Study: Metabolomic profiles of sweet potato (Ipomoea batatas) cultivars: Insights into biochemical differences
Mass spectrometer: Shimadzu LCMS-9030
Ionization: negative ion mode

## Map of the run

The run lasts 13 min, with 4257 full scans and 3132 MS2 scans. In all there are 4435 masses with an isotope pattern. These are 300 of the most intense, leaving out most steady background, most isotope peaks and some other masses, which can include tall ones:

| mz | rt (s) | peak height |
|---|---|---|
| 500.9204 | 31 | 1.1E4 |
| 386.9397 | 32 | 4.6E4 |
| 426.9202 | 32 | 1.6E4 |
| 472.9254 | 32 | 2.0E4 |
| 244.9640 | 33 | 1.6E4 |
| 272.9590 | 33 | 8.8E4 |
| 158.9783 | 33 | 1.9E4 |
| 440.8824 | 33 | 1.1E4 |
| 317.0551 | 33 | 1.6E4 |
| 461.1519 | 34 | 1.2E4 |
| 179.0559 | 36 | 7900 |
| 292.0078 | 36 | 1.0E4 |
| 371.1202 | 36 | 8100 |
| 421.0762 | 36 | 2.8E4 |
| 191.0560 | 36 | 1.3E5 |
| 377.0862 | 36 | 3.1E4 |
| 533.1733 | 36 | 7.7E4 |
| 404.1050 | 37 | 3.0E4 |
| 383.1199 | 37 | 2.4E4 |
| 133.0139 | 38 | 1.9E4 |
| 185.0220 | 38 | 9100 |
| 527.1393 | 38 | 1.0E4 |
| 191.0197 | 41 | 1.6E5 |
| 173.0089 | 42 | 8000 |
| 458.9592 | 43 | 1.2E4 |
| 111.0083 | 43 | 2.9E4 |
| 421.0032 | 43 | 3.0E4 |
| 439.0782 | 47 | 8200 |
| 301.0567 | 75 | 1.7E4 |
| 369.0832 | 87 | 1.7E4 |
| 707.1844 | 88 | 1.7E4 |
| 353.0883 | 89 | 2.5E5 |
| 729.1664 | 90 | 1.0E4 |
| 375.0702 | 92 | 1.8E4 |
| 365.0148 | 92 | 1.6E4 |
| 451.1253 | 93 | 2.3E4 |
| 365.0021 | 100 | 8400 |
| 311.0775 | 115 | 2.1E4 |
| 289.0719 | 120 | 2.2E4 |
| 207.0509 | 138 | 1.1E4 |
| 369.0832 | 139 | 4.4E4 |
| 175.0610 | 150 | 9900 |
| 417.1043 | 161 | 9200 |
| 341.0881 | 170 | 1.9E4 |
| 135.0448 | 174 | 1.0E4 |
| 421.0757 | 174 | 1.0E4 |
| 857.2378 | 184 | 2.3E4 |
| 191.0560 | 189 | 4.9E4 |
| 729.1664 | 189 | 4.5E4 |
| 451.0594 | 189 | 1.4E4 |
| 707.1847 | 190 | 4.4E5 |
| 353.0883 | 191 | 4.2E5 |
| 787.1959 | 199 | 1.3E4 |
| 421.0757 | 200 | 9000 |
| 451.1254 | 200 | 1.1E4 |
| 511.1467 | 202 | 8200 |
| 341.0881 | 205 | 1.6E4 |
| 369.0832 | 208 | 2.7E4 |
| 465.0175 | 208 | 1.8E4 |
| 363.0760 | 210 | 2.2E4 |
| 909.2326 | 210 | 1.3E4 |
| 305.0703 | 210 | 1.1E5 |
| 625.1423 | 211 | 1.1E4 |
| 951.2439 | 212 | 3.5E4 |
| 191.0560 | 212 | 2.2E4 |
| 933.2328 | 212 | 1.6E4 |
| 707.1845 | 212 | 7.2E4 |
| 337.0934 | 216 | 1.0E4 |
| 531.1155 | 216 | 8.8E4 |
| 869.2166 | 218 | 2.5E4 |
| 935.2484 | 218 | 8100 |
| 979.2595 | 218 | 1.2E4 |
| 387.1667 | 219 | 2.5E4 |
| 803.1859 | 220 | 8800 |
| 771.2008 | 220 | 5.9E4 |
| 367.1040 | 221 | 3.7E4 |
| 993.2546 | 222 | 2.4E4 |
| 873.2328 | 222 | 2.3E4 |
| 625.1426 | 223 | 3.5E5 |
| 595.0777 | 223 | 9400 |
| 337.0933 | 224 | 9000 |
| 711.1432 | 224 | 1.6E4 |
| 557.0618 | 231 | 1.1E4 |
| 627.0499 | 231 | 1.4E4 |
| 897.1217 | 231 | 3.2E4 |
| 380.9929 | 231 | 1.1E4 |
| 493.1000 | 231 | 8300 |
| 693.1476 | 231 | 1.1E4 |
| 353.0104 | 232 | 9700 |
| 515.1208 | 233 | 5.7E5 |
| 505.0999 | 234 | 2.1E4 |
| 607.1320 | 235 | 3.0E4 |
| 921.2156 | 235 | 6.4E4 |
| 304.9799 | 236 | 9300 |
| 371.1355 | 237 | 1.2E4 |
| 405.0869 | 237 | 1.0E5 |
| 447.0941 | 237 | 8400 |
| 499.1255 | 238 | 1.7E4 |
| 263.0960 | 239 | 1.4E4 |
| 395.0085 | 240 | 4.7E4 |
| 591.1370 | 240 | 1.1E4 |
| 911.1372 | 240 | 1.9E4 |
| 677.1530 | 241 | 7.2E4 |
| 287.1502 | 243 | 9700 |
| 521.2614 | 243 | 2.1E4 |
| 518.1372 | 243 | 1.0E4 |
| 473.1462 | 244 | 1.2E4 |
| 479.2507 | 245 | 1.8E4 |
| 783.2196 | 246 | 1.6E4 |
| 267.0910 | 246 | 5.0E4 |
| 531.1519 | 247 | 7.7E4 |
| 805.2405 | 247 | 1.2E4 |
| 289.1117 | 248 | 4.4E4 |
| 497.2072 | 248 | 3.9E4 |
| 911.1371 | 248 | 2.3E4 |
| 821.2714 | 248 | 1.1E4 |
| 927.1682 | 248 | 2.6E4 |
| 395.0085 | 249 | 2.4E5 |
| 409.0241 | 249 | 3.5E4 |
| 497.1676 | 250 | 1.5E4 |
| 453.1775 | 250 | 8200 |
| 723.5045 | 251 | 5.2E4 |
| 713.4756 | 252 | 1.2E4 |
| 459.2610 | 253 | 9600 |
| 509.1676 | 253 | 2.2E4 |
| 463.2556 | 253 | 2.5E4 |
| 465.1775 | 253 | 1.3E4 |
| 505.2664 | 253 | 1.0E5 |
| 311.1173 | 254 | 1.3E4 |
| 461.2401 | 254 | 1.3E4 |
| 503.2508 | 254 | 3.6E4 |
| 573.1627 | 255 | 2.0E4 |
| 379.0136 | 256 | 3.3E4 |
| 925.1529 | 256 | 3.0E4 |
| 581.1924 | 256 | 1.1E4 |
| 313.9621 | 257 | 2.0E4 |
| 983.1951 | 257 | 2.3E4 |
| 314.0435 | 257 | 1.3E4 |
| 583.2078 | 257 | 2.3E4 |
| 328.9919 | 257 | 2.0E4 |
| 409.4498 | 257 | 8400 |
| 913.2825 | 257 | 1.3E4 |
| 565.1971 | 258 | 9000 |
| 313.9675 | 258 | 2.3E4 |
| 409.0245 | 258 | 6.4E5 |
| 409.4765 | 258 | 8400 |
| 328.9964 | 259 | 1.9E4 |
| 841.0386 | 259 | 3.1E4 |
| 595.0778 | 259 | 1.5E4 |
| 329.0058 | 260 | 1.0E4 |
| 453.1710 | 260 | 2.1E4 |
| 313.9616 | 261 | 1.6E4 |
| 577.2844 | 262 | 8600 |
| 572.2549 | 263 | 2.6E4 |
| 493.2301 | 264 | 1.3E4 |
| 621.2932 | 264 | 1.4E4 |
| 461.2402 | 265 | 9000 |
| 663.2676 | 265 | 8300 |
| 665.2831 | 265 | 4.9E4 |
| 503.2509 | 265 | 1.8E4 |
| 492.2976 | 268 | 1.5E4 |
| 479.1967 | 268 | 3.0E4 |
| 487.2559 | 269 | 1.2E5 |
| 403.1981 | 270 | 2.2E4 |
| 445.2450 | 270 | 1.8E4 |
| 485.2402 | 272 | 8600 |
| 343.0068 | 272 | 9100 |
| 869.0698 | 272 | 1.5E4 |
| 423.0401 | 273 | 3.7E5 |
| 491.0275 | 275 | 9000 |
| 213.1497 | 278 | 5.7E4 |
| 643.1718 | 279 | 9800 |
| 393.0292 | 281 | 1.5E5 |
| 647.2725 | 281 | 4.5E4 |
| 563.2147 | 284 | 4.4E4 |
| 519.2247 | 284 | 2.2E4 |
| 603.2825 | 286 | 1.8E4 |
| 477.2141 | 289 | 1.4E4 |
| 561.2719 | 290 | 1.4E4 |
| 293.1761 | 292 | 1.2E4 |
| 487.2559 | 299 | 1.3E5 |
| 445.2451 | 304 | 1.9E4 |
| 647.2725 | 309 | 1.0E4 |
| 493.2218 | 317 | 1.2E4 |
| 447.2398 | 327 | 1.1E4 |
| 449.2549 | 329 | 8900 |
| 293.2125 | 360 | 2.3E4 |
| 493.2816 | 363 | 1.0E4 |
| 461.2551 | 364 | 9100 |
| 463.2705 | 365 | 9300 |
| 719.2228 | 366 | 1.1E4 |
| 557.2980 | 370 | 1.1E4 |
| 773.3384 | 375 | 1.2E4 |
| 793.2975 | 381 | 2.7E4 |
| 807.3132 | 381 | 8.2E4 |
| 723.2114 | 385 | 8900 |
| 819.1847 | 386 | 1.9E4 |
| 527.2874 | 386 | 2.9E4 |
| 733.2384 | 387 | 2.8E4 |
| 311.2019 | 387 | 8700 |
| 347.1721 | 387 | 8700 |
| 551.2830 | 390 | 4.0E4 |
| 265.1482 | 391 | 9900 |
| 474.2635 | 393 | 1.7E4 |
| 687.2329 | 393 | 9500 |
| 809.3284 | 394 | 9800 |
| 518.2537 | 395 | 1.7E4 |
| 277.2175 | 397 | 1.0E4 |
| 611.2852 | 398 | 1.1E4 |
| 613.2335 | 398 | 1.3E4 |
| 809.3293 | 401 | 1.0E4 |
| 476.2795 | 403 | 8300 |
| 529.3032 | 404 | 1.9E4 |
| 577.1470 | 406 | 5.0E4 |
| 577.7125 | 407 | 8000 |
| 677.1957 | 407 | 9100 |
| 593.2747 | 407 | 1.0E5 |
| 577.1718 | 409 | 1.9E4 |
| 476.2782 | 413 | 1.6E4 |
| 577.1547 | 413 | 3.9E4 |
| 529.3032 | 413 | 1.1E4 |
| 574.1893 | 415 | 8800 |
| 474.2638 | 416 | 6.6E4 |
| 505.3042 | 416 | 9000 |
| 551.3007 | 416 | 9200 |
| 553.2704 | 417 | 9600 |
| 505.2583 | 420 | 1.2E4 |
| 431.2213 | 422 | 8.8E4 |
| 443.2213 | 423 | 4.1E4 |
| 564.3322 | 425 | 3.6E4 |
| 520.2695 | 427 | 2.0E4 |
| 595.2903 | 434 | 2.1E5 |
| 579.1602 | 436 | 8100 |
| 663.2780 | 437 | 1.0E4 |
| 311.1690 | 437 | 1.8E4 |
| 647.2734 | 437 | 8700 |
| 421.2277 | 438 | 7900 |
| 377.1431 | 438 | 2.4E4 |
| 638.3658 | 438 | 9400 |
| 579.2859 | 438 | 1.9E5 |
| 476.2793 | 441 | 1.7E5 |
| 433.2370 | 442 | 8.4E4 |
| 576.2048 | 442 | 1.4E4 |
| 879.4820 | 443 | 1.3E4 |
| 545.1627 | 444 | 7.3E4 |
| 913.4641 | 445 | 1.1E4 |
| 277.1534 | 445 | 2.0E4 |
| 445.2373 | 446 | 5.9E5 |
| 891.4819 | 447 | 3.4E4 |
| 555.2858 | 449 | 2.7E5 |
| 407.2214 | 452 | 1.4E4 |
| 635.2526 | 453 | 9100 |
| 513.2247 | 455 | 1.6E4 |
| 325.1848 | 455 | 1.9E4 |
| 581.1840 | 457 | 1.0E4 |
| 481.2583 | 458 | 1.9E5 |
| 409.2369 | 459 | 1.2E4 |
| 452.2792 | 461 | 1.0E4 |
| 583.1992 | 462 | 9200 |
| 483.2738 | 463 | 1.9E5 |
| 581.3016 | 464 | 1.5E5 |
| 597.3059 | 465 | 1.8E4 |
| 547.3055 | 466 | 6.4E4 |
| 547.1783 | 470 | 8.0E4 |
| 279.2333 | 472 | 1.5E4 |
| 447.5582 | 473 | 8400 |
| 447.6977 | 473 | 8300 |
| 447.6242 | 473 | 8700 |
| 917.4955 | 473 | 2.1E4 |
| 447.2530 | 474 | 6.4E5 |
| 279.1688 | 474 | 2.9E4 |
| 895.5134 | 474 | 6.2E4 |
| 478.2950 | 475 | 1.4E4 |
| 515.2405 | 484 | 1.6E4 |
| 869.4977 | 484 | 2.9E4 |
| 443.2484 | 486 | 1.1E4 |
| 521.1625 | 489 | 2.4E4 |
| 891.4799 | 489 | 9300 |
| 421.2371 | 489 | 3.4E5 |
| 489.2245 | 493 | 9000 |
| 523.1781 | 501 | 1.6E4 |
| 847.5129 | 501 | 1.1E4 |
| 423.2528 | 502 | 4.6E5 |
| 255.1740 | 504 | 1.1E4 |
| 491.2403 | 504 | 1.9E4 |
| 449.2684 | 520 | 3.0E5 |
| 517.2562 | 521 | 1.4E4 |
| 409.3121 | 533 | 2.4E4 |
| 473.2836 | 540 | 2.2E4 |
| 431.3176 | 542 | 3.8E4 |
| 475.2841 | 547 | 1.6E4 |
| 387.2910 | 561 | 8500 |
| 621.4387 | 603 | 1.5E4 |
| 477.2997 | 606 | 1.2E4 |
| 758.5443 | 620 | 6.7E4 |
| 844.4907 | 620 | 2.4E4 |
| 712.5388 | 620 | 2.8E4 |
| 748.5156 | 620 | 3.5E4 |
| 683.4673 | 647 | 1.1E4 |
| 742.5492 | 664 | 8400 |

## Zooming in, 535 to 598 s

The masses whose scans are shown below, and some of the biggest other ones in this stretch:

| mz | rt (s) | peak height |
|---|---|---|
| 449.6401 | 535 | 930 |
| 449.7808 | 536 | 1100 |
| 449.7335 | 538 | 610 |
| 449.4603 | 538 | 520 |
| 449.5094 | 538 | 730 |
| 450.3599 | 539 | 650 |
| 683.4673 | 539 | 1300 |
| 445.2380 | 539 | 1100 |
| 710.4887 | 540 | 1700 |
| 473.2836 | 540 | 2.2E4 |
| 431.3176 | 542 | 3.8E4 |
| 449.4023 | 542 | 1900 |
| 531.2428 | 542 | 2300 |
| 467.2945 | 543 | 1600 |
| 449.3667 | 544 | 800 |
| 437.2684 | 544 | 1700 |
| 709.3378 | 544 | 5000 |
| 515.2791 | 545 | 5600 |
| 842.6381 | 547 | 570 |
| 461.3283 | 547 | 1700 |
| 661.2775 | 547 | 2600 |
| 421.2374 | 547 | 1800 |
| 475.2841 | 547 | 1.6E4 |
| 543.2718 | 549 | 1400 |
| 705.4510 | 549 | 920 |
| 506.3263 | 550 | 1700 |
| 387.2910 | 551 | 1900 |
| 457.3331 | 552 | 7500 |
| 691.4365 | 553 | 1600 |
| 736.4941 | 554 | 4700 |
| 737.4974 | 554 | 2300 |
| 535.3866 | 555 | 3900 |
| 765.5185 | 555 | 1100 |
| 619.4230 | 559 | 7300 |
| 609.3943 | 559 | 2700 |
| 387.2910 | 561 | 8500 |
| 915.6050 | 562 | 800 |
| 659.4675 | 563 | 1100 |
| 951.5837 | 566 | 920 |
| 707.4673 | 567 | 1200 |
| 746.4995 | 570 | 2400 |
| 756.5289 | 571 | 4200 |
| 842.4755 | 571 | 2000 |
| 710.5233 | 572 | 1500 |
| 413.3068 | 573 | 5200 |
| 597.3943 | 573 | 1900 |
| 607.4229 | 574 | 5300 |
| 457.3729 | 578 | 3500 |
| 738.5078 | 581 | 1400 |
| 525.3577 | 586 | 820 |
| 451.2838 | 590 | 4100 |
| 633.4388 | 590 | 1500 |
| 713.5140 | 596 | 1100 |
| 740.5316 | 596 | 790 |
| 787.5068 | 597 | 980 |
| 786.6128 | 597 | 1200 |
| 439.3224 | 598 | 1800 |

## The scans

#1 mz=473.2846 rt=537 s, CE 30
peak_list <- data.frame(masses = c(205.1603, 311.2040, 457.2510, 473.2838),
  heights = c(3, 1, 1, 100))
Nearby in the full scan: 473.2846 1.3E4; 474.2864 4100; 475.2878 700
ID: Tentative composition C28H42O4P-. A better scan would help confirm this.
Chance of each structure for C28H43O4P [M-H]-: CC(C)(C)CC(C)(C)c1ccc(OP(=O)(O)Oc2ccc(C(C)(C)CC(C)(C)C)cc2)cc1 (26%) | bis(4-octylphenyl) hydrogen phosphate, CCCCCCCCc1ccc(OP(=O)(O)Oc2ccc(CCCCCCCC)cc2)cc1 (11%) | bis(2,4-ditert-butylphenyl) hydrogen phosphate, CC(C)(C)c1ccc(OP(=O)(O)Oc2ccc(C(C)(C)C)cc2C(C)(C)C)c(C(C)(C)C)c1 (4%) | bis(2,3-dibutylphenyl) hydrogen phosphate, CCCCc1cccc(OP(=O)(O)Oc2cccc(CCCC)c2CCCC)c1CCCC (3%) | other (56%)
Annotated peaks: 205.1603 C14H21O- | 457.2510 C27H38O4P- (CH4 lost) | 473.2838 precursor

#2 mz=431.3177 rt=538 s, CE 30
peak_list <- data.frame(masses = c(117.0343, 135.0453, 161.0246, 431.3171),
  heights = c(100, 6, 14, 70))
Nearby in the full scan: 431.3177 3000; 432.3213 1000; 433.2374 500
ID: Likely formula C27H44O4 ([M-H]-, ion C27H43O4-).
Annotated peaks: 117.0343 C8H5O- | 135.0453 C8H7O2- | 161.0246 C9H5O3- | 431.3171 precursor

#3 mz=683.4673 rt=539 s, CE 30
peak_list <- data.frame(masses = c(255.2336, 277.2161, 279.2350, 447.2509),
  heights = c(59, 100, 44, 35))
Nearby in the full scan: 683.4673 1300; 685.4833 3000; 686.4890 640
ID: Likely formula C38H69O8P ([M-H]-, ion C38H68O8P-). Likely class: Glycerophospholipids.
Chance of each structure for C38H69O8P [M-H]-: CCC=CCC=CCC=CCCCCCCCC(=O)OC(COC(=O)CCCCCCCCCCCCCCC)COP(=O)(O)OC (28%) | CCC=CCC=CCC=CCCCCCCCC(=O)OCC(COP(=O)(O)OC)OC(=O)CCCCCCCCCCCCCCC (in silico) (4%) | other (68%)
Annotated peaks: 255.2336 C16H31O2- | 277.2161 C18H29O2- | 447.2509 C22H40O7P-

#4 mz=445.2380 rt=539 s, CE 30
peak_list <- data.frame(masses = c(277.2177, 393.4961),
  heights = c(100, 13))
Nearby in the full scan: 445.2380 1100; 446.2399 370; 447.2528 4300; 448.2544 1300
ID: Likely formula C22H39O7P ([M-H]-, ion C22H38O7P-). A better scan would help confirm this.
Chance of each structure for C22H39O7P [M-H]-: CCC=CCC=CCC=CCCCCCCCC(=O)OCC(O)COP(=O)(O)OC (in silico) (12%) | CCC=CCC=CCC=CCCCCCCCC(=O)OC(CO)COP(=O)(O)OC (in silico) (4%) | other (84%)
Annotated peaks: 277.2177 C18H29O2-

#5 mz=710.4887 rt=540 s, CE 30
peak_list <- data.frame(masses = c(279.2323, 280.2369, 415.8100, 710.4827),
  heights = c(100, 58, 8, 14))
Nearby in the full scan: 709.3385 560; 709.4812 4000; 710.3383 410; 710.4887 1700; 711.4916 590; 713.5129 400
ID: [M-H]- of PA 37:4, C40H71O8P. What was isolated is the M+1 isotope of that ion.

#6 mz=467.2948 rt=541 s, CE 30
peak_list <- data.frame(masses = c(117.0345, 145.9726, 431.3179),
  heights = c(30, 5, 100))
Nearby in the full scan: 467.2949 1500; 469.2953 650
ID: Elutes with scan 2, and the two masses fit one molecule, C27H44O4, as [M-H]- there and [M+Cl]- here. That would make the ion C27H44ClO4-.
Annotated peaks: 117.0345 C8H5O- | 431.3179 C27H43O4- (HCl lost)

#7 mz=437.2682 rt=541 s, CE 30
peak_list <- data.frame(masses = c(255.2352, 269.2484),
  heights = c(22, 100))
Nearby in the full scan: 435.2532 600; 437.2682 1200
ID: Composition C21H42O7P-; not identified further. Another ion of the same compound would help confirm this.
Annotated peaks: 269.2484 C17H33O2-

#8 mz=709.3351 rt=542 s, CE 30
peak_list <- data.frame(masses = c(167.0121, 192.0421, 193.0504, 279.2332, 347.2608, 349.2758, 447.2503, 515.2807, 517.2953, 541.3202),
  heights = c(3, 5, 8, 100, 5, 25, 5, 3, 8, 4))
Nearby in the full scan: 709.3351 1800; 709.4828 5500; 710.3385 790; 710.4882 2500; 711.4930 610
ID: Formula candidates: C38H49N2O11- 0.16. The spectrum may be mixed.

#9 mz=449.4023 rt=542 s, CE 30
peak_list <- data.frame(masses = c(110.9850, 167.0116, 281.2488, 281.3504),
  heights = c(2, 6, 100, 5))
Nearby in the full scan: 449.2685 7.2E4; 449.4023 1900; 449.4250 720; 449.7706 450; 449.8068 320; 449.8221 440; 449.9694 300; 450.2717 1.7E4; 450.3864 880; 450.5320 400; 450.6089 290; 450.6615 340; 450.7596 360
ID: Formula candidates: C29H53O3- 0.41. The spectrum may be mixed.

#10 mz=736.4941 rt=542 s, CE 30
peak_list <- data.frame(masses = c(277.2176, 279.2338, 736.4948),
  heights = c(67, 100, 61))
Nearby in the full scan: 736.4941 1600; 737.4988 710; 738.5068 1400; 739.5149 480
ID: Likely formula C41H72NO8P ([M-H]-, ion C41H71NO8P-).
Annotated peaks: 277.2176 C18H29O2- | 279.2338 C18H31O2- | 736.4948 precursor

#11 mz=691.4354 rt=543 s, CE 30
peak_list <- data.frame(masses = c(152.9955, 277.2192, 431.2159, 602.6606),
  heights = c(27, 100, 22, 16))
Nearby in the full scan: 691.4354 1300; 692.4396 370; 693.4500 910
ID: Composition C39H64O8P-; not identified further. A better scan would help confirm this.

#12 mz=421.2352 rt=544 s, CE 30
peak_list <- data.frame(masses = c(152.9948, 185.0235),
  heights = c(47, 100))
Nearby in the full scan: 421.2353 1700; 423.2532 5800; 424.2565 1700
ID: Tentative composition C20H38O7P-. A better scan would help confirm this.

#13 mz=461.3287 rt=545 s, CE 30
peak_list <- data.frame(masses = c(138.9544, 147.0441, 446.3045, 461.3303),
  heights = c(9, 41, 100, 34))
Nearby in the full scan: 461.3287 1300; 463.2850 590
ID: Likely formula C28H46O5 ([M-H]-, ion C28H45O5-).
Chance of each structure for C28H46O5 [M-H]-: COC1=C(OC)C(=O)C(CC=C(C)CCCC(C)CCCC(C)CCCC(C)C)=C(O)C1=O (22%) | other (78%)
Annotated peaks: 147.0441 C9H7O2- | 446.3045 C27H42O5-• | 461.3303 precursor

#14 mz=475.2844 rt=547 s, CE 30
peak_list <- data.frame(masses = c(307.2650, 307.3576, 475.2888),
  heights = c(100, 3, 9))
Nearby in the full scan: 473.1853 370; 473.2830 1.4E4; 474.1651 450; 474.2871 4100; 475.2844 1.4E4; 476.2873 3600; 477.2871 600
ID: Likely formula C24H45O7P ([M-H]-, ion C24H44O7P-). A better scan would help confirm this.
Chance of each structure for C24H45O7P [M-H]-: CCCCCC=CCC=CCCCCCCCCCC(=O)OCC(O)COP(=O)(O)OC (in silico) (10%) | other (90%)
Annotated peaks: 307.2650 C20H35O2-

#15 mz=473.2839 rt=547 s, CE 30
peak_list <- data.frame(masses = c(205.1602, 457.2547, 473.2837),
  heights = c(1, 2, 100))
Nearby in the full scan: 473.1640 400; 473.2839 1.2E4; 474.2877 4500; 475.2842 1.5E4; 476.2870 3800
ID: Composition C28H42O4P-; not identified further. A better scan would help confirm this.

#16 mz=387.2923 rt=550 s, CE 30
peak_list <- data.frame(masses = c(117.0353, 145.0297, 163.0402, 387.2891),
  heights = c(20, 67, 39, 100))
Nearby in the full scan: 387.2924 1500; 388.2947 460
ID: Likely formula C25H40O3 ([M-H]-, ion C25H39O3-).
Chance of each structure for C25H40O3 [M-H]-: Hexadecyl 3-(4-hydroxyphenyl)prop-2-enoate, CCCCCCCCCCCCCCCCOC(=O)C=Cc1ccc(O)cc1 (39%) | other (61%)
Annotated peaks: 117.0353 C8H5O- | 145.0297 C9H5O2- | 163.0402 C9H7O3- | 387.2891 precursor

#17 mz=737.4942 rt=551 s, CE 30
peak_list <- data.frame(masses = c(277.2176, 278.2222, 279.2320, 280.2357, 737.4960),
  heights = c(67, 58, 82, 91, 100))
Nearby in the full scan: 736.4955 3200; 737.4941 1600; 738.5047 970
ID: Tentative composition C41H71NO8P-. What was isolated is the M+1 isotope of that ion.

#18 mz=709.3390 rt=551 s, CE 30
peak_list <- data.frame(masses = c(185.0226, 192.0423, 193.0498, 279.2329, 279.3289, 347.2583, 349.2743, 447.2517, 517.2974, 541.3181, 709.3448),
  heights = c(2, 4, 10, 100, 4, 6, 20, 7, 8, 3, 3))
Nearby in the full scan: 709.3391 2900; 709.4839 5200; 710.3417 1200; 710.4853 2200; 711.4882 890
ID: Formula candidates: C43H49O9- 0.67. The first would be C43H50O9 as [M-H]-. If C43H49O9-: fragment formulas: 517.2974 C33H41O5-, 447.2517 C29H35O4-, 349.2743 C22H37O3-, 347.2583 C22H35O3-, 279.2329 C18H31O2-, 193.0498 C10H9O4-. The spectrum may be mixed.

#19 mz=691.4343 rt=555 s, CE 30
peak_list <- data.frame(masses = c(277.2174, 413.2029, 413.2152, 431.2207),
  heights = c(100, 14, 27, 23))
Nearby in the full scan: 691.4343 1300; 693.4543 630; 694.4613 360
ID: Likely the lipid PA 36:6 (C39H65O8P, [M-H]-).
Annotated peaks: 277.2174 C18H29O2- | 431.2207 C21H36O7P-

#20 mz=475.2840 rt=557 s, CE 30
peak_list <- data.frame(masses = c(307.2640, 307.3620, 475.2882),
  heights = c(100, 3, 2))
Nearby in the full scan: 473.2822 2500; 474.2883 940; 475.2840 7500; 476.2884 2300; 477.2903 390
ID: Likely formula C24H45O7P ([M-H]-, ion C24H44O7P-). A better scan would help confirm this.
Chance of each structure for C24H45O7P [M-H]-: CCCCCC=CCC=CCCCCCCCCCC(=O)OCC(O)COP(=O)(O)OC (in silico) (10%) | other (90%)
Annotated peaks: 307.2640 C20H35O2-

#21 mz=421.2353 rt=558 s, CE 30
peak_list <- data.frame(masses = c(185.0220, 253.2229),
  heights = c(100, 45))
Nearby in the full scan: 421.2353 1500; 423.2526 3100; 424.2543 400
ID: Likely formula C20H39O7P ([M-H]-, ion C20H38O7P-). A better scan would help confirm this.
Chance of each structure for C20H39O7P [M-H]-: CCCCCCC=CCCCCCCCC(=O)OCC(O)COP(=O)(O)OC (in silico) (10%) | other (90%)
Annotated peaks: 185.0220 C4H10O6P-

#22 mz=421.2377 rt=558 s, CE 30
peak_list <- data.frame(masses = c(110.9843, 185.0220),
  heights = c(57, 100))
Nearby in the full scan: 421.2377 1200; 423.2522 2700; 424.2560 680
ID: Likely formula C20H39O7P ([M-H]-, ion C20H38O7P-).
Chance of each structure for C20H39O7P [M-H]-: CCCCCCC=CCCCCCCCC(=O)OCC(O)COP(=O)(O)OC (in silico) (14%) | other (86%)
Annotated peaks: 110.9843 CH4O4P- | 185.0220 C4H10O6P-

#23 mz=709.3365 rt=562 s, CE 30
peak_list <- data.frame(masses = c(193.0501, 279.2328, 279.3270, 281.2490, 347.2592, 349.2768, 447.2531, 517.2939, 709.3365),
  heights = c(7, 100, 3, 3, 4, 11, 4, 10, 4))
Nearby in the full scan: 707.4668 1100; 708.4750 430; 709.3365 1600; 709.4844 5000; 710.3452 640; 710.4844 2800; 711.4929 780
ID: Formula candidates: C38H49N2O11- 0.22. The spectrum may be mixed.

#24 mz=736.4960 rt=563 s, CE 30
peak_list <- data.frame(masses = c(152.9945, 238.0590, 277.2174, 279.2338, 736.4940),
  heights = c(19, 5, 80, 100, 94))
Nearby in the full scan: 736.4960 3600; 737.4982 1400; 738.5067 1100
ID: Likely formula C41H72NO8P ([M-H]-, ion C41H71NO8P-).
Annotated peaks: 277.2174 C18H29O2- | 279.2338 C18H31O2- | 736.4940 precursor

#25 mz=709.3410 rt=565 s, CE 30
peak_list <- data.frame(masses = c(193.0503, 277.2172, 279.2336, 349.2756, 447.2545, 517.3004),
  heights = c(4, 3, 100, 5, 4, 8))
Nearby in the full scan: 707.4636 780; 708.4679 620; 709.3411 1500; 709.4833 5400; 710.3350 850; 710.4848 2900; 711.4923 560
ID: Formula candidates: C31H53N2O16- 0.27. The spectrum may be mixed.

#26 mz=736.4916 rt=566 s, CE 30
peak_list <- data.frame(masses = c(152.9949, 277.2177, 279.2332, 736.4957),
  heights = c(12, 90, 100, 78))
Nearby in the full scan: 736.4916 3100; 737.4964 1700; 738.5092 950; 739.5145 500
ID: Likely formula C41H72NO8P ([M-H]-, ion C41H71NO8P-). Likely class: Glycerophospholipids.
Annotated peaks: 152.9949 C3H6O5P- | 277.2177 C18H29O2- | 279.2332 C18H31O2- | 736.4957 precursor

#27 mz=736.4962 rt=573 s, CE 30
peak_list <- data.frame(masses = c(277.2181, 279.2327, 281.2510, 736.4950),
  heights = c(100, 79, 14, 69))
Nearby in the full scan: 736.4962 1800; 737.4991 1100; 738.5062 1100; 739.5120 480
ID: Likely formula C41H72NO8P ([M-H]-, ion C41H71NO8P-). Likely class: Glycerophospholipids.
Annotated peaks: 277.2181 C18H29O2- | 279.2327 C18H31O2- | 736.4950 precursor

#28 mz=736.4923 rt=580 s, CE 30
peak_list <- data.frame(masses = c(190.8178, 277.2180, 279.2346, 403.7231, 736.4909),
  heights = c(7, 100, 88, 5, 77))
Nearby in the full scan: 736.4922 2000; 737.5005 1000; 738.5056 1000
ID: Likely formula C41H72NO8P ([M-H]-, ion C41H71NO8P-). Likely class: Glycerophospholipids. A better scan would help confirm this.
Annotated peaks: 277.2180 C18H29O2- | 736.4909 precursor

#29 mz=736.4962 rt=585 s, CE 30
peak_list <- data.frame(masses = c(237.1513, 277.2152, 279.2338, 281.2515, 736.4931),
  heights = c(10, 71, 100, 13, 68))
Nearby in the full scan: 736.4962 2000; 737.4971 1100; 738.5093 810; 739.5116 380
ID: Likely formula C41H72NO8P ([M-H]-, ion C41H71NO8P-).
Annotated peaks: 237.1513 C17H19N-• | 279.2338 C18H31O2- | 736.4931 precursor

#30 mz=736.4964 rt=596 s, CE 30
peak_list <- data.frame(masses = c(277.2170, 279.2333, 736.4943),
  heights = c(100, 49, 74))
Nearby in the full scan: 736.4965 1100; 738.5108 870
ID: Likely formula C41H72NO8P ([M-H]-, ion C41H71NO8P-). Likely class: Glycerophospholipids.
Annotated peaks: 277.2170 C18H29O2- | 279.2333 C18H31O2- | 736.4943 precursor

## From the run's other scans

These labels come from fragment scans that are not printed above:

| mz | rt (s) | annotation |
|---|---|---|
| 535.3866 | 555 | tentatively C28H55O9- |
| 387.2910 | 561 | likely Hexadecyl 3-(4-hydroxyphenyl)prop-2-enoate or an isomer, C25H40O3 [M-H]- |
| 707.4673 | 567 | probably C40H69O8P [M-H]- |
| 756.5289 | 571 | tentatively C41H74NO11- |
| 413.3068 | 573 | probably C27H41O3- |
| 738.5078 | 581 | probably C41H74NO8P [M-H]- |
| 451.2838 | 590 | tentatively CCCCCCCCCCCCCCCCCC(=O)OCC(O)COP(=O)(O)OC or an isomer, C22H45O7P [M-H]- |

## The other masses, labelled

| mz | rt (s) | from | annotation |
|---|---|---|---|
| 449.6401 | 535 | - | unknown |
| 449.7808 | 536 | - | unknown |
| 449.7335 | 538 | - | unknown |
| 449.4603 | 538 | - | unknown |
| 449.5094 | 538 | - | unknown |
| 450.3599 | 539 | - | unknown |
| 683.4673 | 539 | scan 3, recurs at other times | probably C38H69O8P [M-H]- (perhaps background, or a peak's tail) |
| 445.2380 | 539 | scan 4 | probably C22H39O7P [M-H]- |
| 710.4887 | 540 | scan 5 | perhaps an isotope peak of C40H70O8P- |
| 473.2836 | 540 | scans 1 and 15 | tentatively C28H42O4P- |
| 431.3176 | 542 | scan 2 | probably C27H44O4 [M-H]- |
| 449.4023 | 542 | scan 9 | unknown |
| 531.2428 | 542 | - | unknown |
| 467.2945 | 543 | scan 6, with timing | probably [M+Cl]- of the molecule that gives 431.3176 (C27H44O4) |
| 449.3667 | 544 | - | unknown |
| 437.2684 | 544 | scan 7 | probably C21H42O7P- |
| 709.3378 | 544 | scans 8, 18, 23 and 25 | unknown |
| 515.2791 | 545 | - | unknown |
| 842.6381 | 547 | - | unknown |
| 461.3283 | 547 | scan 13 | probably C28H46O5 [M-H]- |
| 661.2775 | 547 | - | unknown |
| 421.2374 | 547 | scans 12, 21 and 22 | probably C20H39O7P [M-H]- |
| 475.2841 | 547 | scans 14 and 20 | probably C24H45O7P [M-H]- |
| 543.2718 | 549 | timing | probably [M-H+HCOONa]- of the molecule that gives 475.2841 (C24H45O7P) |
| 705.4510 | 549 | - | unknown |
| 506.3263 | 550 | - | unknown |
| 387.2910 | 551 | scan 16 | probably C25H40O3 [M-H]- |
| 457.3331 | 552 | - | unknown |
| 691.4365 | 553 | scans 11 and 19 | likely PA 36:6, C39H65O8P [M-H]- |
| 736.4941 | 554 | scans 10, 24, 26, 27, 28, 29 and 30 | probably C41H72NO8P [M-H]- |
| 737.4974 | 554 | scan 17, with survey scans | probably an isotope peak of 736.4941 |
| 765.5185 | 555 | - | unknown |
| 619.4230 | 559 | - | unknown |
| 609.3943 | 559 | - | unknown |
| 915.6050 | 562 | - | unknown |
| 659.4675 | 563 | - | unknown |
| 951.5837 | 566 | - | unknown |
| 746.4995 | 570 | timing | probably [M+Cl]- of the molecule that gives 756.5289 (tentatively C40H73NO9) |
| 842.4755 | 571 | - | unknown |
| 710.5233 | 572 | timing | probably [M-H]- of the molecule that gives 756.5289 (tentatively C40H73NO9) |
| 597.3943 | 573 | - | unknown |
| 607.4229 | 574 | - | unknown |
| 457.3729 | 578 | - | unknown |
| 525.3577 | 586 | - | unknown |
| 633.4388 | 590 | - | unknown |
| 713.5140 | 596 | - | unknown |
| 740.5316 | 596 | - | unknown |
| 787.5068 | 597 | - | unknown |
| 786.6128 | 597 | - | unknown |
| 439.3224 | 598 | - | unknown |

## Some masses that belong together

- At 542 s, 2 masses probably come from one molecule, C27H44O4: 431.3176 [M-H]- and 467.2945 [M+Cl]-.
- At 547 s, 2 masses probably come from one molecule, C24H45O7P: 475.2841 [M-H]- and 543.2718 [M-H+HCOONa]-.
- At 571 s, 3 masses probably come from one molecule, C40H73NO9: 756.5289 [M+HCOO]-, 710.5233 [M-H]- and 746.4995 [M+Cl]-.